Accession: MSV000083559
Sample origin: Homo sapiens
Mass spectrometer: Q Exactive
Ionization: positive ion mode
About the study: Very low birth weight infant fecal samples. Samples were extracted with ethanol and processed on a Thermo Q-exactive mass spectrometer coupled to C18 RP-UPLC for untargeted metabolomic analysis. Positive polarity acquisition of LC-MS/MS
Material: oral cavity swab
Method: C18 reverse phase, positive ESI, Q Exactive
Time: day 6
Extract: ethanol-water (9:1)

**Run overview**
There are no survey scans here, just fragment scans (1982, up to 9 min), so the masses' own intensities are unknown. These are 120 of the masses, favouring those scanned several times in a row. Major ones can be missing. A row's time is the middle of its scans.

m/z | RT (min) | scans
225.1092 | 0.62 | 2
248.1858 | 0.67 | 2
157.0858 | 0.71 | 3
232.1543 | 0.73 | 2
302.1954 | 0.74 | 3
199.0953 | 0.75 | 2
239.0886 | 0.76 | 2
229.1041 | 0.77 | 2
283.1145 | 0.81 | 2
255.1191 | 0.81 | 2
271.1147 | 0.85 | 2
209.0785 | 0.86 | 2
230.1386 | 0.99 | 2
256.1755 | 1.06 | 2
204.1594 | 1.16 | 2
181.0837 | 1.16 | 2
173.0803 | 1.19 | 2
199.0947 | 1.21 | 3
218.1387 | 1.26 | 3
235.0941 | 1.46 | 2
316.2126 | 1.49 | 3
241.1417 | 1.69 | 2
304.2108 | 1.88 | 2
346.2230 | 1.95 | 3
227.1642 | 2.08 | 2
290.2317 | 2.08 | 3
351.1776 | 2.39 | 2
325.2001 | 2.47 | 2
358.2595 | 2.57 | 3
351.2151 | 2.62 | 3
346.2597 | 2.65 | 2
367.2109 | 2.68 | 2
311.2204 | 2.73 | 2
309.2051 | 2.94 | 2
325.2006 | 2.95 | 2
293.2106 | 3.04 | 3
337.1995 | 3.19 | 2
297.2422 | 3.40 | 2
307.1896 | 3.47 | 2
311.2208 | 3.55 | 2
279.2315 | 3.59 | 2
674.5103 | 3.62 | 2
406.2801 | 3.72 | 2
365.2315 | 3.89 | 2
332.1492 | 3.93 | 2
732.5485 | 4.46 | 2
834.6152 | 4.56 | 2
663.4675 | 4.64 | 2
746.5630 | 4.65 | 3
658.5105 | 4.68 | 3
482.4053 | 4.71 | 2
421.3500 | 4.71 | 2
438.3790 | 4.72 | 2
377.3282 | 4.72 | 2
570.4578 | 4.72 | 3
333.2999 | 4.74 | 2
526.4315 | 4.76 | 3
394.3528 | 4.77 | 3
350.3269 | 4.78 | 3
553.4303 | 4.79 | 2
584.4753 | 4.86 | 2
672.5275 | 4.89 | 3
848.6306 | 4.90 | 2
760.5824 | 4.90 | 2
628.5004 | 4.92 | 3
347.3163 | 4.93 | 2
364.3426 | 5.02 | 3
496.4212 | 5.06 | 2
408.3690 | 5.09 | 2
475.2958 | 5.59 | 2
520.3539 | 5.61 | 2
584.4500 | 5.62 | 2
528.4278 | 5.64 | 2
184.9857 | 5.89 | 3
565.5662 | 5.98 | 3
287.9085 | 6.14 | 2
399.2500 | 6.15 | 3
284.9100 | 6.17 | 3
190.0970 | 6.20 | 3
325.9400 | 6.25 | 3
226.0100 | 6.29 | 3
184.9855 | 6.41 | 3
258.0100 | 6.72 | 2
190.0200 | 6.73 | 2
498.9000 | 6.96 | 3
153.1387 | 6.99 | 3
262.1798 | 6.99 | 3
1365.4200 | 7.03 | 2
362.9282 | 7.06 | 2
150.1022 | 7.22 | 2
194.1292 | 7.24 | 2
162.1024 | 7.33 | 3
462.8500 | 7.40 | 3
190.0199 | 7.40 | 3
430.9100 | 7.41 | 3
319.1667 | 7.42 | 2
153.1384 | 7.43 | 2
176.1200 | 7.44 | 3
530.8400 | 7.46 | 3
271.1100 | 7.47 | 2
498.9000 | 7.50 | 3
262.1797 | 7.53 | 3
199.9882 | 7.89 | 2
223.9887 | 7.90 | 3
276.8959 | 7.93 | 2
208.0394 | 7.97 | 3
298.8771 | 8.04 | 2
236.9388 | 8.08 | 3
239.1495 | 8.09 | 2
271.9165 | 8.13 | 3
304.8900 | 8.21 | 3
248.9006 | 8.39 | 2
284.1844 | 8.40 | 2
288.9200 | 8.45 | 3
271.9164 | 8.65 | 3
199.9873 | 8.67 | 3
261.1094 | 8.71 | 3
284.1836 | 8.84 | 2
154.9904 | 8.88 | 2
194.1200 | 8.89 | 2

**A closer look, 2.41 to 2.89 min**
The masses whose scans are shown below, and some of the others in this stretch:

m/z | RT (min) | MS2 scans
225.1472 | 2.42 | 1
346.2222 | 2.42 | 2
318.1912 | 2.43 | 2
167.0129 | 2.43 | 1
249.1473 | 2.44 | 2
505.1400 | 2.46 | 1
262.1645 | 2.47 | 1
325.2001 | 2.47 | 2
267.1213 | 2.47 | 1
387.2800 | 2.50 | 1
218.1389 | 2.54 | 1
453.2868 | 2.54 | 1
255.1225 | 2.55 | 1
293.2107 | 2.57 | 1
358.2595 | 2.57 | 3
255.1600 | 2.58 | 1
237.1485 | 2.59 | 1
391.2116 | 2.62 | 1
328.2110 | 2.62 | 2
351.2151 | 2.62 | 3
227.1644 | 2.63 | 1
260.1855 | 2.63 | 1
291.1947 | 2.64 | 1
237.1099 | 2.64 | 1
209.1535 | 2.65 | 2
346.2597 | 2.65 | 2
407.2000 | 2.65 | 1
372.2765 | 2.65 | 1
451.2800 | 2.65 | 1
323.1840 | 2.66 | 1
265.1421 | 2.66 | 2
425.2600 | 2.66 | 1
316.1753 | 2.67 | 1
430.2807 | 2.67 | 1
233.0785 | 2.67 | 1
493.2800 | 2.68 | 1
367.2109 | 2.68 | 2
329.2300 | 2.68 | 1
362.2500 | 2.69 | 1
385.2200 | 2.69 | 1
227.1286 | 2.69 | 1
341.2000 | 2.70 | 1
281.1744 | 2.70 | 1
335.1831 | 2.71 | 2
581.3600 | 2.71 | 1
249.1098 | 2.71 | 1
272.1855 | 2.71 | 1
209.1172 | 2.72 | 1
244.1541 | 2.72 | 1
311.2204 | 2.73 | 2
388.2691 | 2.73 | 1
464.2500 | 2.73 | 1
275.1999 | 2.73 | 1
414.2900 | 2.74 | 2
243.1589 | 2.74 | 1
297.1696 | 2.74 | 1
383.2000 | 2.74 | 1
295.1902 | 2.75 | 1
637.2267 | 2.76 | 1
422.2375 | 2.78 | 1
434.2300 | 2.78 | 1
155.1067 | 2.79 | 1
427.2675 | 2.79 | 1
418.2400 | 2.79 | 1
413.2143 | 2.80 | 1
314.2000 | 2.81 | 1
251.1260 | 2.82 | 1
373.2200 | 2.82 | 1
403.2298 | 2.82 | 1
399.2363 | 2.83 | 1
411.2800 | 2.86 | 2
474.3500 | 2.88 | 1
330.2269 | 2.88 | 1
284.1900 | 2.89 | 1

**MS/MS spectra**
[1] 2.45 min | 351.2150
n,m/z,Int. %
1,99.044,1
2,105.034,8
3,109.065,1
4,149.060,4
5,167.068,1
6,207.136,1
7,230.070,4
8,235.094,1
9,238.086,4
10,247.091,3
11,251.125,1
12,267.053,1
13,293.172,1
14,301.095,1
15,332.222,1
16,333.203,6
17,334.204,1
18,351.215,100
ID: Tentative composition C18H32NaO5+.
Fragment ions:
351.215 = precursor
333.203 = C18H30NaO4+ (H2O lost)
293.172 = C15H26NaO4+ (C3H6O lost)
251.125 = C12H20NaO4+
235.094 = C11H16NaO4+
207.136 = C11H20NaO2+
167.068 = C7H12NaO3+
149.060 = C9H9O2+
109.065 = C7H9O+
105.034 = C7H5O+
99.044 = C5H7O2+

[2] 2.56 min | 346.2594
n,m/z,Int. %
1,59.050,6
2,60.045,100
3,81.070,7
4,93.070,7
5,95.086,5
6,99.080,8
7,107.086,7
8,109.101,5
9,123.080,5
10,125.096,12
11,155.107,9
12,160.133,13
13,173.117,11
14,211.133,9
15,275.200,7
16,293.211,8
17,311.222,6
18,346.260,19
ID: Tentative composition C18H36NO5+. This scan alone may not settle the call.
Fragment ions:
346.260 = precursor
311.222 = C18H31O4+ (H2O + NH3 lost)
293.211 = C18H29O3+ (2 H2O + NH3 lost)
275.200 = C18H27O2+
173.117 = C9H17O3+
160.133 = C8H18NO2+
155.107 = C9H15O2+
125.096 = C8H13O+
123.080 = C8H11O+
109.101 = C8H13+
107.086 = C8H11+
99.080 = C6H11O+
95.086 = C7H11+
93.070 = C7H9+
81.070 = C6H9+
59.050 = C3H7O+

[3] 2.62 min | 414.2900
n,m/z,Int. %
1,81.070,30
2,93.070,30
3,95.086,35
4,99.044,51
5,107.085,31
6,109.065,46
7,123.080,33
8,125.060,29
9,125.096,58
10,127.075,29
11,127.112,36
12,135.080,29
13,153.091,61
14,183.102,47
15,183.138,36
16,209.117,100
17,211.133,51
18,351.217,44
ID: Small ions: 107.085 C8H11+, 95.086 C7H11+, 93.070 C7H9+, 81.070 C6H9+. Formula: undetermined. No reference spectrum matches.

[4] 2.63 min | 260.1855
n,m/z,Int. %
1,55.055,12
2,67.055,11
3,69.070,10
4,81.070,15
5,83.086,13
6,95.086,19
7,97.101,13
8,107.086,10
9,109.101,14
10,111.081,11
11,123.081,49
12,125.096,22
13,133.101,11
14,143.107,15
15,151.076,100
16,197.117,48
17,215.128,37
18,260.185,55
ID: Ion C13H26NO4+, likely [M+NH4]+ of C13H22O4; structure open.
Fragment ions:
260.185 = precursor
215.128 = C11H19O4+ (C2H7N lost)
197.117 = C11H17O3+
143.107 = C8H15O2+
133.101 = C10H13+
125.096 = C8H13O+
123.081 = C8H11O+
111.081 = C7H11O+
109.101 = C8H13+
107.086 = C8H11+
97.101 = C7H13+
95.086 = C7H11+
83.086 = C6H11+
81.070 = C6H9+
69.070 = C5H9+
67.055 = C5H7+
55.055 = C4H7+

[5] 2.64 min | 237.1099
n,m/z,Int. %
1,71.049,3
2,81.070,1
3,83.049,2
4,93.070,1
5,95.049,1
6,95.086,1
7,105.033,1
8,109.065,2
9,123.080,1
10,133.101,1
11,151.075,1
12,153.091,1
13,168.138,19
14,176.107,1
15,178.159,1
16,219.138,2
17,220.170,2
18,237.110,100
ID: Ion formula C11H18NaO4+; adduct and structure open. Another ion of the same compound would help confirm this.

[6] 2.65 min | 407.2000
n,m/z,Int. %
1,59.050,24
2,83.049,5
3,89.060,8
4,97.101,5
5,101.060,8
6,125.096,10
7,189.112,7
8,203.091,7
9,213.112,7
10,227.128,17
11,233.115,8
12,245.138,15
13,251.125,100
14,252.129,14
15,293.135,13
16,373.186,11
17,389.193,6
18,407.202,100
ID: Small ions: 97.101 C7H13+, 89.060 C4H9O2+, 59.050 C3H7O+. Ranked ion formulas (unconfirmed): C17H31N2O9+, score 0.13. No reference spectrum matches.

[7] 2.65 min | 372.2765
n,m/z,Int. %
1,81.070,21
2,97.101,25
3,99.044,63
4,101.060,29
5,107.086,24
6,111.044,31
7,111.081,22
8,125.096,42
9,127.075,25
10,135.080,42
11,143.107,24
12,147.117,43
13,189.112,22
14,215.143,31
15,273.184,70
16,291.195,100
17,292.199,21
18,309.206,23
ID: Ion C20H38NO5+, likely [M+NH4]+ of C20H34O5; structure open. This scan alone may not settle the call.
Fragment ions:
309.206 = C18H29O4+
291.195 = C18H27O3+
273.184 = C18H25O2+
189.112 = C9H17O4+
147.117 = C11H15+
143.107 = C8H15O2+
135.080 = C9H11O+
127.075 = C7H11O2+
125.096 = C8H13O+
111.081 = C7H11O+
111.044 = C6H7O2+
107.086 = C8H11+
101.060 = C5H9O2+
99.044 = C5H7O2+
97.101 = C7H13+
81.070 = C6H9+

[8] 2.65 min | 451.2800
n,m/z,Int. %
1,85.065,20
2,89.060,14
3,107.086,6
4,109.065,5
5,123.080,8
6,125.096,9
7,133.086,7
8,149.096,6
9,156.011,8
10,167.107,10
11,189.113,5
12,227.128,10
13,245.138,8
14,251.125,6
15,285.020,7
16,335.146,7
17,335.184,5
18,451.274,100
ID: Small ions: 107.086 C8H11+, 89.060 C4H9O2+. Possible markers: 89.060 (polyethylene glycol unit). Ranked ion formulas (unconfirmed): C24H39N2O6+, score 0.22. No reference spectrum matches.

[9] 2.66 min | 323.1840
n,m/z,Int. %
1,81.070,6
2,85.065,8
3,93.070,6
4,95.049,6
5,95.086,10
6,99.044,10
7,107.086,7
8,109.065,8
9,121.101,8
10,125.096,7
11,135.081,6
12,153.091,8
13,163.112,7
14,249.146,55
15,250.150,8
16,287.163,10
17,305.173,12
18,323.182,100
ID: Losses from the precursor: H2O to 305.173, 2 H2O to 287.163. Small ions: 121.101 C9H13+, 107.086 C8H11+, 95.086 C7H11+, 93.070 C7H9+, 81.070 C6H9+. Ranked ion formulas (unconfirmed): C16H28NaO5+, score 0.13. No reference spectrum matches.

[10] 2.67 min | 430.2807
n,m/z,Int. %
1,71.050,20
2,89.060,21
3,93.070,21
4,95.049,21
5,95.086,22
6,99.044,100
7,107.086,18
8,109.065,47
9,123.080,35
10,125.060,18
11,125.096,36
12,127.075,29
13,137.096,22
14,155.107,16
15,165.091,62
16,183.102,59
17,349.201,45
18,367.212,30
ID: Ion C22H40NO7+, likely [M+NH4]+ of C22H36O7; structure open. This scan alone may not settle the call.
Fragment ions:
367.212 = C20H31O6+
349.201 = C20H29O5+
183.102 = C10H15O3+
165.091 = C10H13O2+
155.107 = C9H15O2+
137.096 = C9H13O+
127.075 = C7H11O2+
125.096 = C8H13O+
125.060 = C7H9O2+
123.080 = C8H11O+
109.065 = C7H9O+
107.086 = C8H11+
99.044 = C5H7O2+
95.086 = C7H11+
95.049 = C6H7O+
93.070 = C7H9+
89.060 = C4H9O2+
71.050 = C4H7O+

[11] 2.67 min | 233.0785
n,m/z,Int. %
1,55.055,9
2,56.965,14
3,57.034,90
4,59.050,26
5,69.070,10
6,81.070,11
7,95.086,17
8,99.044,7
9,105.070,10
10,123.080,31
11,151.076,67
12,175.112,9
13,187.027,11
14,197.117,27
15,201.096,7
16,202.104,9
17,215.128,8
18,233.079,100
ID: Ion C11H14NaO4+, likely [M+Na]+ of C11H14O4; structure open.
Structure candidates for C11H14O4 [M+Na]+, most likely first:
COc1ccc(CCC(=O)O)cc1OC (0.20)
none of these (0.80)
Fragment ions:
233.079 = precursor
151.076 = C9H11O2+ (C2H3NaO2 lost)
123.080 = C8H11O+
105.070 = C8H9+
99.044 = C5H7O2+
95.086 = C7H11+
81.070 = C6H9+
69.070 = C5H9+
59.050 = C3H7O+
57.034 = C3H5O+
55.055 = C4H7+

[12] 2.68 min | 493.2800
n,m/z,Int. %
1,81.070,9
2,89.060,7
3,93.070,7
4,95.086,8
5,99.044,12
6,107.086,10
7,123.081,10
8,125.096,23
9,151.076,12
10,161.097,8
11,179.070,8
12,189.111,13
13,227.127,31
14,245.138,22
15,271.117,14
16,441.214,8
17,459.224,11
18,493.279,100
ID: Tentative composition C27H41O8+.
Fragment ions:
493.279 = precursor
271.117 = C13H19O6+
245.138 = C12H21O5+
227.127 = C12H19O4+
189.111 = C9H17O4+
179.070 = C10H11O3+
161.097 = C11H13O+
151.076 = C9H11O2+
125.096 = C8H13O+
123.081 = C8H11O+
107.086 = C8H11+
99.044 = C5H7O2+
95.086 = C7H11+
93.070 = C7H9+
81.070 = C6H9+

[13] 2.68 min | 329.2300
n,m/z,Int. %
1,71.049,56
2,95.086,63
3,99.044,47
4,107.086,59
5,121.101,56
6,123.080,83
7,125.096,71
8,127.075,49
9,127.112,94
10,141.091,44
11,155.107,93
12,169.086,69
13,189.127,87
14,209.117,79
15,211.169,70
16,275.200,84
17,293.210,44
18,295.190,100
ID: Ion C18H33O5+, likely [M+H]+ of C18H32O5; structure open.
Fragment ions:
295.190 = C17H27O4+
293.210 = C18H29O3+ (2 H2O lost)
275.200 = C18H27O2+ (3 H2O lost)
211.169 = C13H23O2+
169.086 = C9H13O3+
155.107 = C9H15O2+
141.091 = C8H13O2+
127.112 = C8H15O+
127.075 = C7H11O2+
125.096 = C8H13O+
123.080 = C8H11O+
121.101 = C9H13+
107.086 = C8H11+
99.044 = C5H7O2+
95.086 = C7H11+
71.049 = C4H7O+

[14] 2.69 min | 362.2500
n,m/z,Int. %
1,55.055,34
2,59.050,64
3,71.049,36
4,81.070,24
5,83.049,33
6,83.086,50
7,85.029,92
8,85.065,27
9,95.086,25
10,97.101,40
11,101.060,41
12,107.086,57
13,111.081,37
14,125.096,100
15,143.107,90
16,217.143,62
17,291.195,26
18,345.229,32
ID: Small ions: 107.086 C8H11+, 97.101 C7H13+, 95.086 C7H11+, 85.029 C4H5O2+, 83.086 C6H11+, 81.070 C6H9+, 71.049 C4H7O+, 59.050 C3H7O+, 55.055 C4H7+. Formula: undetermined. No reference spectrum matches.

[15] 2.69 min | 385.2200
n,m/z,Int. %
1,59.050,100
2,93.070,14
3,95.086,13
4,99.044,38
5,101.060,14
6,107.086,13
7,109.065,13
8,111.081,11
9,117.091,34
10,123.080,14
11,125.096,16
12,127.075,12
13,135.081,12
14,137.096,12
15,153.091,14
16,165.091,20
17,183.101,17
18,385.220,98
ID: Tentative composition C20H33O7+. Another ion of the same compound would help confirm this.
Fragment ions:
385.220 = precursor
183.101 = C10H15O3+
165.091 = C10H13O2+
153.091 = C9H13O2+
137.096 = C9H13O+
135.081 = C9H11O+
127.075 = C7H11O2+
125.096 = C8H13O+
123.080 = C8H11O+
117.091 = C6H13O2+
111.081 = C7H11O+
109.065 = C7H9O+
107.086 = C8H11+
101.060 = C5H9O2+
99.044 = C5H7O2+
95.086 = C7H11+
93.070 = C7H9+
59.050 = C3H7O+

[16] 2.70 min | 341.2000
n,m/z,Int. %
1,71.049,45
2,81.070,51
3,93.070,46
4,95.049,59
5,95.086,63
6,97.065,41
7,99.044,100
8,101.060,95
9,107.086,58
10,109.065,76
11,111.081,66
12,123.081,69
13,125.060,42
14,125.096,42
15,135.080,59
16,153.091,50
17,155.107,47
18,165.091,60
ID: Small ions: 107.086 C8H11+, 95.086 C7H11+, 93.070 C7H9+, 81.070 C6H9+. Formula: undetermined. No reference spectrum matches.

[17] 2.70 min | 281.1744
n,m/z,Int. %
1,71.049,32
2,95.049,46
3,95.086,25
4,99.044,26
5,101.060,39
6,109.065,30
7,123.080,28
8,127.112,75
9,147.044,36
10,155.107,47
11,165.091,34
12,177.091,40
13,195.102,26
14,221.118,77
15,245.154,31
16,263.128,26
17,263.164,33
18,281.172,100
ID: Losses from the precursor: H2O to 263.164, 2 H2O to 245.154. Ranked ion formulas (unconfirmed): C16H25O4+, score 0.89. Top candidate: [M+H]+ of C16H24O4. Assuming C16H25O4+: fragments: 263.164 C16H23O3+, 245.154 C16H21O2+, 221.118 C13H17O3+, 195.102 C11H15O3+, 177.091 C11H13O2+, 165.091 C10H13O2+, 155.107 C9H15O2+, 147.044 C9H7O2+, 127.112 C8H15O+, 123.080 C8H11O+, 109.065 C7H9O+, 101.060 C5H9O2+, 99.044 C5H7O2+, 95.086 C7H11+, 95.049 C6H7O+, 71.049 C4H7O+. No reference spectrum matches. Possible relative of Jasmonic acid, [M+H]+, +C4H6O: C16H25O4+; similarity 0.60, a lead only.

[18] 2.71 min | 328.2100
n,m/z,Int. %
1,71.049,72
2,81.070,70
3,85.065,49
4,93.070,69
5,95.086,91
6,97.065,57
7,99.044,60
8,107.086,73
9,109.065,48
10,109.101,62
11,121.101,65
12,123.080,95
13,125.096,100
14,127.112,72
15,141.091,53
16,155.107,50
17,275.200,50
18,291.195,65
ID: Tentative composition C17H30NO5+. This scan alone may not settle the call.
Fragment ions:
155.107 = C9H15O2+
141.091 = C8H13O2+
127.112 = C8H15O+
125.096 = C8H13O+
123.080 = C8H11O+
121.101 = C9H13+
109.101 = C8H13+
109.065 = C7H9O+
107.086 = C8H11+
99.044 = C5H7O2+
97.065 = C6H9O+
95.086 = C7H11+
93.070 = C7H9+
85.065 = C5H9O+
81.070 = C6H9+
71.049 = C4H7O+

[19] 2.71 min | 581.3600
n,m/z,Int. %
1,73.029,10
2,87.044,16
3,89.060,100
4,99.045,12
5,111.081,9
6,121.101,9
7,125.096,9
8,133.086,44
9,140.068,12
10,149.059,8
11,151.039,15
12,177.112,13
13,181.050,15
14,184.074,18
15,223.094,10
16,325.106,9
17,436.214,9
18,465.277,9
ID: Small ions: 121.101 C9H13+, 111.081 C7H11O+, 99.045 C5H7O2+, 89.060 C4H9O2+, 87.044 C4H7O2+, 73.029 C3H5O2+. Possible markers: 89.060 (polyethylene glycol unit). Formula: undetermined. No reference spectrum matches.

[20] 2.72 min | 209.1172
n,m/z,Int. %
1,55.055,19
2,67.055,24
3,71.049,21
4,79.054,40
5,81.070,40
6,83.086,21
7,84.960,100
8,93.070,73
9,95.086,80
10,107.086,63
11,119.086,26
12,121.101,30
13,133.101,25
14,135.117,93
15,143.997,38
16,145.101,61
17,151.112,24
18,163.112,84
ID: Ion formula C12H17O3+; adduct and structure open.
Fragment ions:
163.112 = C11H15O+ (CH2O2 lost)
151.112 = C10H15O+ (C2H2O2 lost)
145.101 = C11H13+ (CH2O2 + H2O lost)
135.117 = C10H15+ (C2H2O3 lost)
133.101 = C10H13+ (C2H4O3 lost)
121.101 = C9H13+ (C3H4O3 lost)
119.086 = C9H11+ (C3H6O3 lost)
107.086 = C8H11+
95.086 = C7H11+
93.070 = C7H9+
83.086 = C6H11+
81.070 = C6H9+
79.054 = C6H7+
71.049 = C4H7O+
67.055 = C5H7+
55.055 = C4H7+

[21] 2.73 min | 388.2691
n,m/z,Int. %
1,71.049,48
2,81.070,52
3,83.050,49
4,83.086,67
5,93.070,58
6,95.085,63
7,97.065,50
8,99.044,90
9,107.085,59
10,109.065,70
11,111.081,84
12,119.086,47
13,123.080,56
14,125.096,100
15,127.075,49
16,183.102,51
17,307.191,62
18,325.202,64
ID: Tentative composition C20H38NO6+. Another ion of the same compound would help confirm this.
Fragment ions:
325.202 = C18H29O5+
307.191 = C18H27O4+
183.102 = C10H15O3+
127.075 = C7H11O2+
125.096 = C8H13O+
123.080 = C8H11O+
119.086 = C9H11+
111.081 = C7H11O+
109.065 = C7H9O+
107.085 = C8H11+
99.044 = C5H7O2+
97.065 = C6H9O+
95.085 = C7H11+
93.070 = C7H9+
83.086 = C6H11+
83.050 = C5H7O+
81.070 = C6H9+
71.049 = C4H7O+

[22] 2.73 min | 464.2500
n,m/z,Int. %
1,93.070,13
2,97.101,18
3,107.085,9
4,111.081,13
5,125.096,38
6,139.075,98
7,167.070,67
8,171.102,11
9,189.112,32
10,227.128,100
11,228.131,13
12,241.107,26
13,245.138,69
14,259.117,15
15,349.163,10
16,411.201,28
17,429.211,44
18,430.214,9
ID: Ion C21H38NO10+, likely [M+NH4]+ of C21H34O10; structure open. This scan alone may not settle the call.
Fragment ions:
429.211 = C21H33O9+ (H2O + NH3 lost)
411.201 = C21H31O8+ (2 H2O + NH3 lost)
349.163 = C19H25O6+
259.117 = C12H19O6+
245.138 = C12H21O5+
241.107 = C12H17O5+
227.128 = C12H19O4+
189.112 = C9H17O4+
171.102 = C9H15O3+
167.070 = C9H11O3+
139.075 = C8H11O2+
125.096 = C8H13O+
111.081 = C7H11O+
107.085 = C8H11+
97.101 = C7H13+
93.070 = C7H9+

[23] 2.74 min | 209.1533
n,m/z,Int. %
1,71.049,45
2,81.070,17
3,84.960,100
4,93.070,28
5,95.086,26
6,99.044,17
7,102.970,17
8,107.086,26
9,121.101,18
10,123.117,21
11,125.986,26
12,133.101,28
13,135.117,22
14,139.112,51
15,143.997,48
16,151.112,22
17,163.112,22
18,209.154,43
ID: Ion C13H21O2+, likely [M+H]+ of C13H20O2; structure open.
Fragment ions:
209.154 = precursor
163.112 = C11H15O+ (C2H6O lost)
151.112 = C10H15O+ (C3H6O lost)
139.112 = C9H15O+ (C4H6O lost)
135.117 = C10H15+ (C3H6O2 lost)
133.101 = C10H13+ (C3H8O2 lost)
123.117 = C9H15+ (C4H6O2 lost)
121.101 = C9H13+ (C4H8O2 lost)
107.086 = C8H11+
99.044 = C5H7O2+
95.086 = C7H11+
93.070 = C7H9+
81.070 = C6H9+
71.049 = C4H7O+

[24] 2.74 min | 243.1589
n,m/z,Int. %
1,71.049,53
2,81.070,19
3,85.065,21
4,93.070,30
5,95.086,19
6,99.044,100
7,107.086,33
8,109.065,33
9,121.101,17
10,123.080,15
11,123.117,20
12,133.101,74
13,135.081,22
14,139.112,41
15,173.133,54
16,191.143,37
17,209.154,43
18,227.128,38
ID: Ion C13H23O4+, likely [M+H]+ of C13H22O4; structure open.
Fragment ions:
227.128 = C12H19O4+ (CH4 lost)
139.112 = C9H15O+
133.101 = C10H13+
123.117 = C9H15+
123.080 = C8H11O+
121.101 = C9H13+
109.065 = C7H9O+
107.086 = C8H11+
99.044 = C5H7O2+
95.086 = C7H11+
93.070 = C7H9+
85.065 = C5H9O+
81.070 = C6H9+
71.049 = C4H7O+

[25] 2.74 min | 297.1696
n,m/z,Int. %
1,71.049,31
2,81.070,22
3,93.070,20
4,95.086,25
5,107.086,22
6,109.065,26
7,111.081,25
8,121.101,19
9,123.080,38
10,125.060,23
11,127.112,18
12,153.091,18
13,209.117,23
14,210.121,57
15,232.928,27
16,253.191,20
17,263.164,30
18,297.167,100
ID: Small ions: 121.101 C9H13+, 107.086 C8H11+, 95.086 C7H11+, 93.070 C7H9+, 81.070 C6H9+, 71.049 C4H7O+. Formula: undetermined. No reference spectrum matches.

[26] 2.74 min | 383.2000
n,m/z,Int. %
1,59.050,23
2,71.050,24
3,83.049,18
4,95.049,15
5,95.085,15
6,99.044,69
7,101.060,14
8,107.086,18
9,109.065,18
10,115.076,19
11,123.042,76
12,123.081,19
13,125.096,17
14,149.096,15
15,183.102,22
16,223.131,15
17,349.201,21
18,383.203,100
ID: Small ions: 123.081 C8H11O+, 107.086 C8H11+, 95.085 C7H11+, 71.050 C4H7O+, 59.050 C3H7O+. Formula: undetermined. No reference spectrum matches.

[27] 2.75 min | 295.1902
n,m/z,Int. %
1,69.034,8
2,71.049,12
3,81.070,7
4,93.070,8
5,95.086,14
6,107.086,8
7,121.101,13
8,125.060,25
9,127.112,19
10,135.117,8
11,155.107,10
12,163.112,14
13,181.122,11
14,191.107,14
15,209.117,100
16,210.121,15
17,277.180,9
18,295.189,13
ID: Ion C17H27O4+, likely [M+H]+ of C17H26O4; structure open.
Fragment ions:
295.189 = precursor
277.180 = C17H25O3+ (H2O lost)
209.117 = C12H17O3+ (C5H10O lost)
191.107 = C12H15O2+
181.122 = C11H17O2+
163.112 = C11H15O+
155.107 = C9H15O2+
135.117 = C10H15+
127.112 = C8H15O+
125.060 = C7H9O2+
121.101 = C9H13+
107.086 = C8H11+
95.086 = C7H11+
93.070 = C7H9+
81.070 = C6H9+
71.049 = C4H7O+
69.034 = C4H5O+

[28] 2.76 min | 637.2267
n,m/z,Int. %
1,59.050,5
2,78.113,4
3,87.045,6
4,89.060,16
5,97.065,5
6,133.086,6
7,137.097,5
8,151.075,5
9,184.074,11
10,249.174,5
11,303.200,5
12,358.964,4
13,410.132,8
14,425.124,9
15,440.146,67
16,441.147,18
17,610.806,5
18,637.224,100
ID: [M+Na]+ of C32H38O12; a weak lead is COc1ccc(C(O)C(CO)Oc2c(OC)cc(C3OCC4C(c5cc(OC)c(O)c(OC)c5)OCC34)cc2OC)cc1O or something close to it.
Fragment ions:
637.224 = precursor
410.132 = C21H23NaO7+•
151.075 = C9H11O2+
137.097 = C9H13O+
133.086 = C6H13O3+
97.065 = C6H9O+
89.060 = C4H9O2+
87.045 = C4H7O2+
59.050 = C3H7O+

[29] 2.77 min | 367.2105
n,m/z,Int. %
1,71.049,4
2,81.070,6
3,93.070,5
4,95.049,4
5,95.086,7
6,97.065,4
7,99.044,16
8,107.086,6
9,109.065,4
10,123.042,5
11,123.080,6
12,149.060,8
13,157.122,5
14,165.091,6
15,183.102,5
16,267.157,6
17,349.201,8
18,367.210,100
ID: Ion C20H31O6+, likely [M+H]+ of C20H30O6; structure open.
Fragment ions:
367.210 = precursor
349.201 = C20H29O5+ (H2O lost)
183.102 = C10H15O3+
165.091 = C10H13O2+
157.122 = C9H17O2+
149.060 = C9H9O2+
123.080 = C8H11O+
109.065 = C7H9O+
107.086 = C8H11+
99.044 = C5H7O2+
97.065 = C6H9O+
95.086 = C7H11+
95.049 = C6H7O+
93.070 = C7H9+
81.070 = C6H9+
71.049 = C4H7O+

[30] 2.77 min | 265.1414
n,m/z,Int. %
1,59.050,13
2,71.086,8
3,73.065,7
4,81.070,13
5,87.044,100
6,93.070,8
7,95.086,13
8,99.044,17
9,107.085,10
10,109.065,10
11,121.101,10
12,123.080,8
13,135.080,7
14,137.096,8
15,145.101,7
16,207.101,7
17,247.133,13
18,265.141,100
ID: Elutes with scan 4, and the two masses fit one molecule, C13H22O4, as [M+NH4]+ there and [M+Na]+ here. Going by this scan only: Small ions: 145.101 C11H13+, 121.101 C9H13+, 107.085 C8H11+, 95.086 C7H11+, 93.070 C7H9+, 87.044 C4H7O2+, 81.070 C6H9+, 73.065 C4H9O+, 71.086 C5H11+, 59.050 C3H7O+. Ranked ion formulas (unconfirmed): C13H22NaO4+, score 0.11. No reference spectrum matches.

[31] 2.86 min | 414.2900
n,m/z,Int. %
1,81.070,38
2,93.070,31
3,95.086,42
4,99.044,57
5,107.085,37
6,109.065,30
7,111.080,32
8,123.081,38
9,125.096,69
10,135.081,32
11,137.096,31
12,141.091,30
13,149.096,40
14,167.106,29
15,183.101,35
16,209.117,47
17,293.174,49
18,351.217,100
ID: Small ions: 107.085 C8H11+, 95.086 C7H11+, 93.070 C7H9+, 81.070 C6H9+. Formula: undetermined. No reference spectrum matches.

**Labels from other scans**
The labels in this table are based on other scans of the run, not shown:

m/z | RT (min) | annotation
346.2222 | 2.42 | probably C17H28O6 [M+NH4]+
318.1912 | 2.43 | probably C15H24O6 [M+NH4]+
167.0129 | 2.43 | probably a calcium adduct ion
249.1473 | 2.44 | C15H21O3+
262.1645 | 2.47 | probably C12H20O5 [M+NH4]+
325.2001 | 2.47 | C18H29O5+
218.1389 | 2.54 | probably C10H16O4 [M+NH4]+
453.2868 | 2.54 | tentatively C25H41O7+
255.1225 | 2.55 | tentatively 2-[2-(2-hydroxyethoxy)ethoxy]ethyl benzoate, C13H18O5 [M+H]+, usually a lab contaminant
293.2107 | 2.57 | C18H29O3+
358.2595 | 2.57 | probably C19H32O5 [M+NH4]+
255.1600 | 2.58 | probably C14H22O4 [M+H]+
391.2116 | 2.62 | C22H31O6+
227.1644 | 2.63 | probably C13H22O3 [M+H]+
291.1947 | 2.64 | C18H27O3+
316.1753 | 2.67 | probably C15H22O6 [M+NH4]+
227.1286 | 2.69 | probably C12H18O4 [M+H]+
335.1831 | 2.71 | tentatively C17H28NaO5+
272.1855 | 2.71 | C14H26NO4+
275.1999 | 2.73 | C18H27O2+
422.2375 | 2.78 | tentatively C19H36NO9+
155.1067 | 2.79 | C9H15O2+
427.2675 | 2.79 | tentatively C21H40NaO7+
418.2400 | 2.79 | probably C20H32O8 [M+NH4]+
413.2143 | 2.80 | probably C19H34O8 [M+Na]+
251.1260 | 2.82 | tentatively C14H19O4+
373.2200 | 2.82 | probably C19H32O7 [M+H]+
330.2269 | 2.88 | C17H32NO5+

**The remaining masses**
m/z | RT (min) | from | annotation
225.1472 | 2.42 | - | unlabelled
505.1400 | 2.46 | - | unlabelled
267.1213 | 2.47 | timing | probably [M+Na]+ of the molecule that gives 262.1645 (C12H20O5)
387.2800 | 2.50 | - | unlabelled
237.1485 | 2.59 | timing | probably [M+H-H2O]+ of the molecule that gives 255.1600 (C14H22O4)
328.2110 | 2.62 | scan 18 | tentatively C17H30NO5+
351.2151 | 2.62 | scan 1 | tentatively C18H32NaO5+
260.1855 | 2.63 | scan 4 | probably C13H22O4 [M+NH4]+
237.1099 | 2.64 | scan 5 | probably C11H18NaO4+
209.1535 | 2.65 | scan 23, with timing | probably [M+H-H2O]+ of the molecule that gives 227.1644 (C13H22O3)
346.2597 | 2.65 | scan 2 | tentatively C18H36NO5+
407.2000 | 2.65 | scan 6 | unlabelled
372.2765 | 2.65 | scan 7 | probably C20H34O5 [M+NH4]+
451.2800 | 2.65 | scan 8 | unlabelled
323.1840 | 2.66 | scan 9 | unlabelled
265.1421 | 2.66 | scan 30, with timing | probably [M+Na]+ of the molecule that gives 243.1589 (C13H22O4)
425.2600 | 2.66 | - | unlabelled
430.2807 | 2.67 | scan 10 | probably C22H36O7 [M+NH4]+
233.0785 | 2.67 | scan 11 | probably C11H14O4 [M+Na]+
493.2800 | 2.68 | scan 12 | tentatively C27H41O8+
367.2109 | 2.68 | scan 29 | probably C20H30O6 [M+H]+
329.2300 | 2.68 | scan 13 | probably C18H32O5 [M+H]+
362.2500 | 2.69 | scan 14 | unlabelled
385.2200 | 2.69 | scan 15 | tentatively C20H33O7+
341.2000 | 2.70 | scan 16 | unlabelled
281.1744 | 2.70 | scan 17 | unlabelled
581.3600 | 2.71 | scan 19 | unlabelled
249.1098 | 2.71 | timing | probably [M+Na]+ of the molecule that gives 227.1286 (C12H18O4)
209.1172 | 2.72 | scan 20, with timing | probably [M+H-H2O]+ of the molecule that gives 227.1286 (C12H18O4)
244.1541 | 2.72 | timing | probably [M+NH4]+ of the molecule that gives 227.1286 (C12H18O4)
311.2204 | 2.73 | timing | probably [M+H-H2O]+ of the molecule that gives 329.2300 (C18H32O5)
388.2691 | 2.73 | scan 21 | tentatively C20H38NO6+
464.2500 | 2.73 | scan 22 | probably C21H34O10 [M+NH4]+
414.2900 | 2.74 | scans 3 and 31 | unlabelled
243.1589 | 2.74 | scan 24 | probably C13H22O4 [M+H]+
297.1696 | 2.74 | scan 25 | unlabelled
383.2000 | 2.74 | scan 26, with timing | probably [M+H-H2O]+ of the molecule that gives 418.2400 (C20H32O8)
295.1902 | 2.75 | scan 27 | probably C17H26O4 [M+H]+
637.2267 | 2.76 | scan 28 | tentatively COc1ccc(C(O)C(CO)Oc2c(OC)cc(C3OCC4C(c5cc(OC)c(O)c(OC)c5)OCC34)cc2OC)cc1O or an isomer, C32H38O12 [M+Na]+
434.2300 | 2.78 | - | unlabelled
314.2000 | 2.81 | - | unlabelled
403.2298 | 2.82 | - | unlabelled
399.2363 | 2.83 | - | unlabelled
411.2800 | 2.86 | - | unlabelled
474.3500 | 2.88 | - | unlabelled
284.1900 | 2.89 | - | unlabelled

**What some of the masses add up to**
- At 2.47 min, 2 masses probably come from one molecule, C12H20O5: 262.1645 [M+NH4]+ and 267.1213 [M+Na]+.
- At 2.58 min, 2 masses probably come from one molecule, C14H22O4: 255.1600 [M+H]+ and 237.1485 [M+H-H2O]+.
- At 2.63 min, 2 masses probably come from one molecule, C13H22O3: 227.1644 [M+H]+ and 209.1535 [M+H-H2O]+.
- At 2.68 min, 2 masses probably come from one molecule, C18H32O5: 329.2300 [M+H]+ and 311.2204 [M+H-H2O]+.
- At 2.69 min, 4 masses probably come from one molecule, C12H18O4: 227.1286 [M+H]+, 249.1098 [M+Na]+, 244.1541 [M+NH4]+ and 209.1172 [M+H-H2O]+.
- At 2.74 min, 2 masses probably come from one molecule, C13H22O4: 243.1589 [M+H]+ and 265.1421 [M+Na]+.
- At 2.79 min, 2 masses probably come from one molecule, C20H32O8: 418.2400 [M+NH4]+ and 383.2000 [M+H-H2O]+.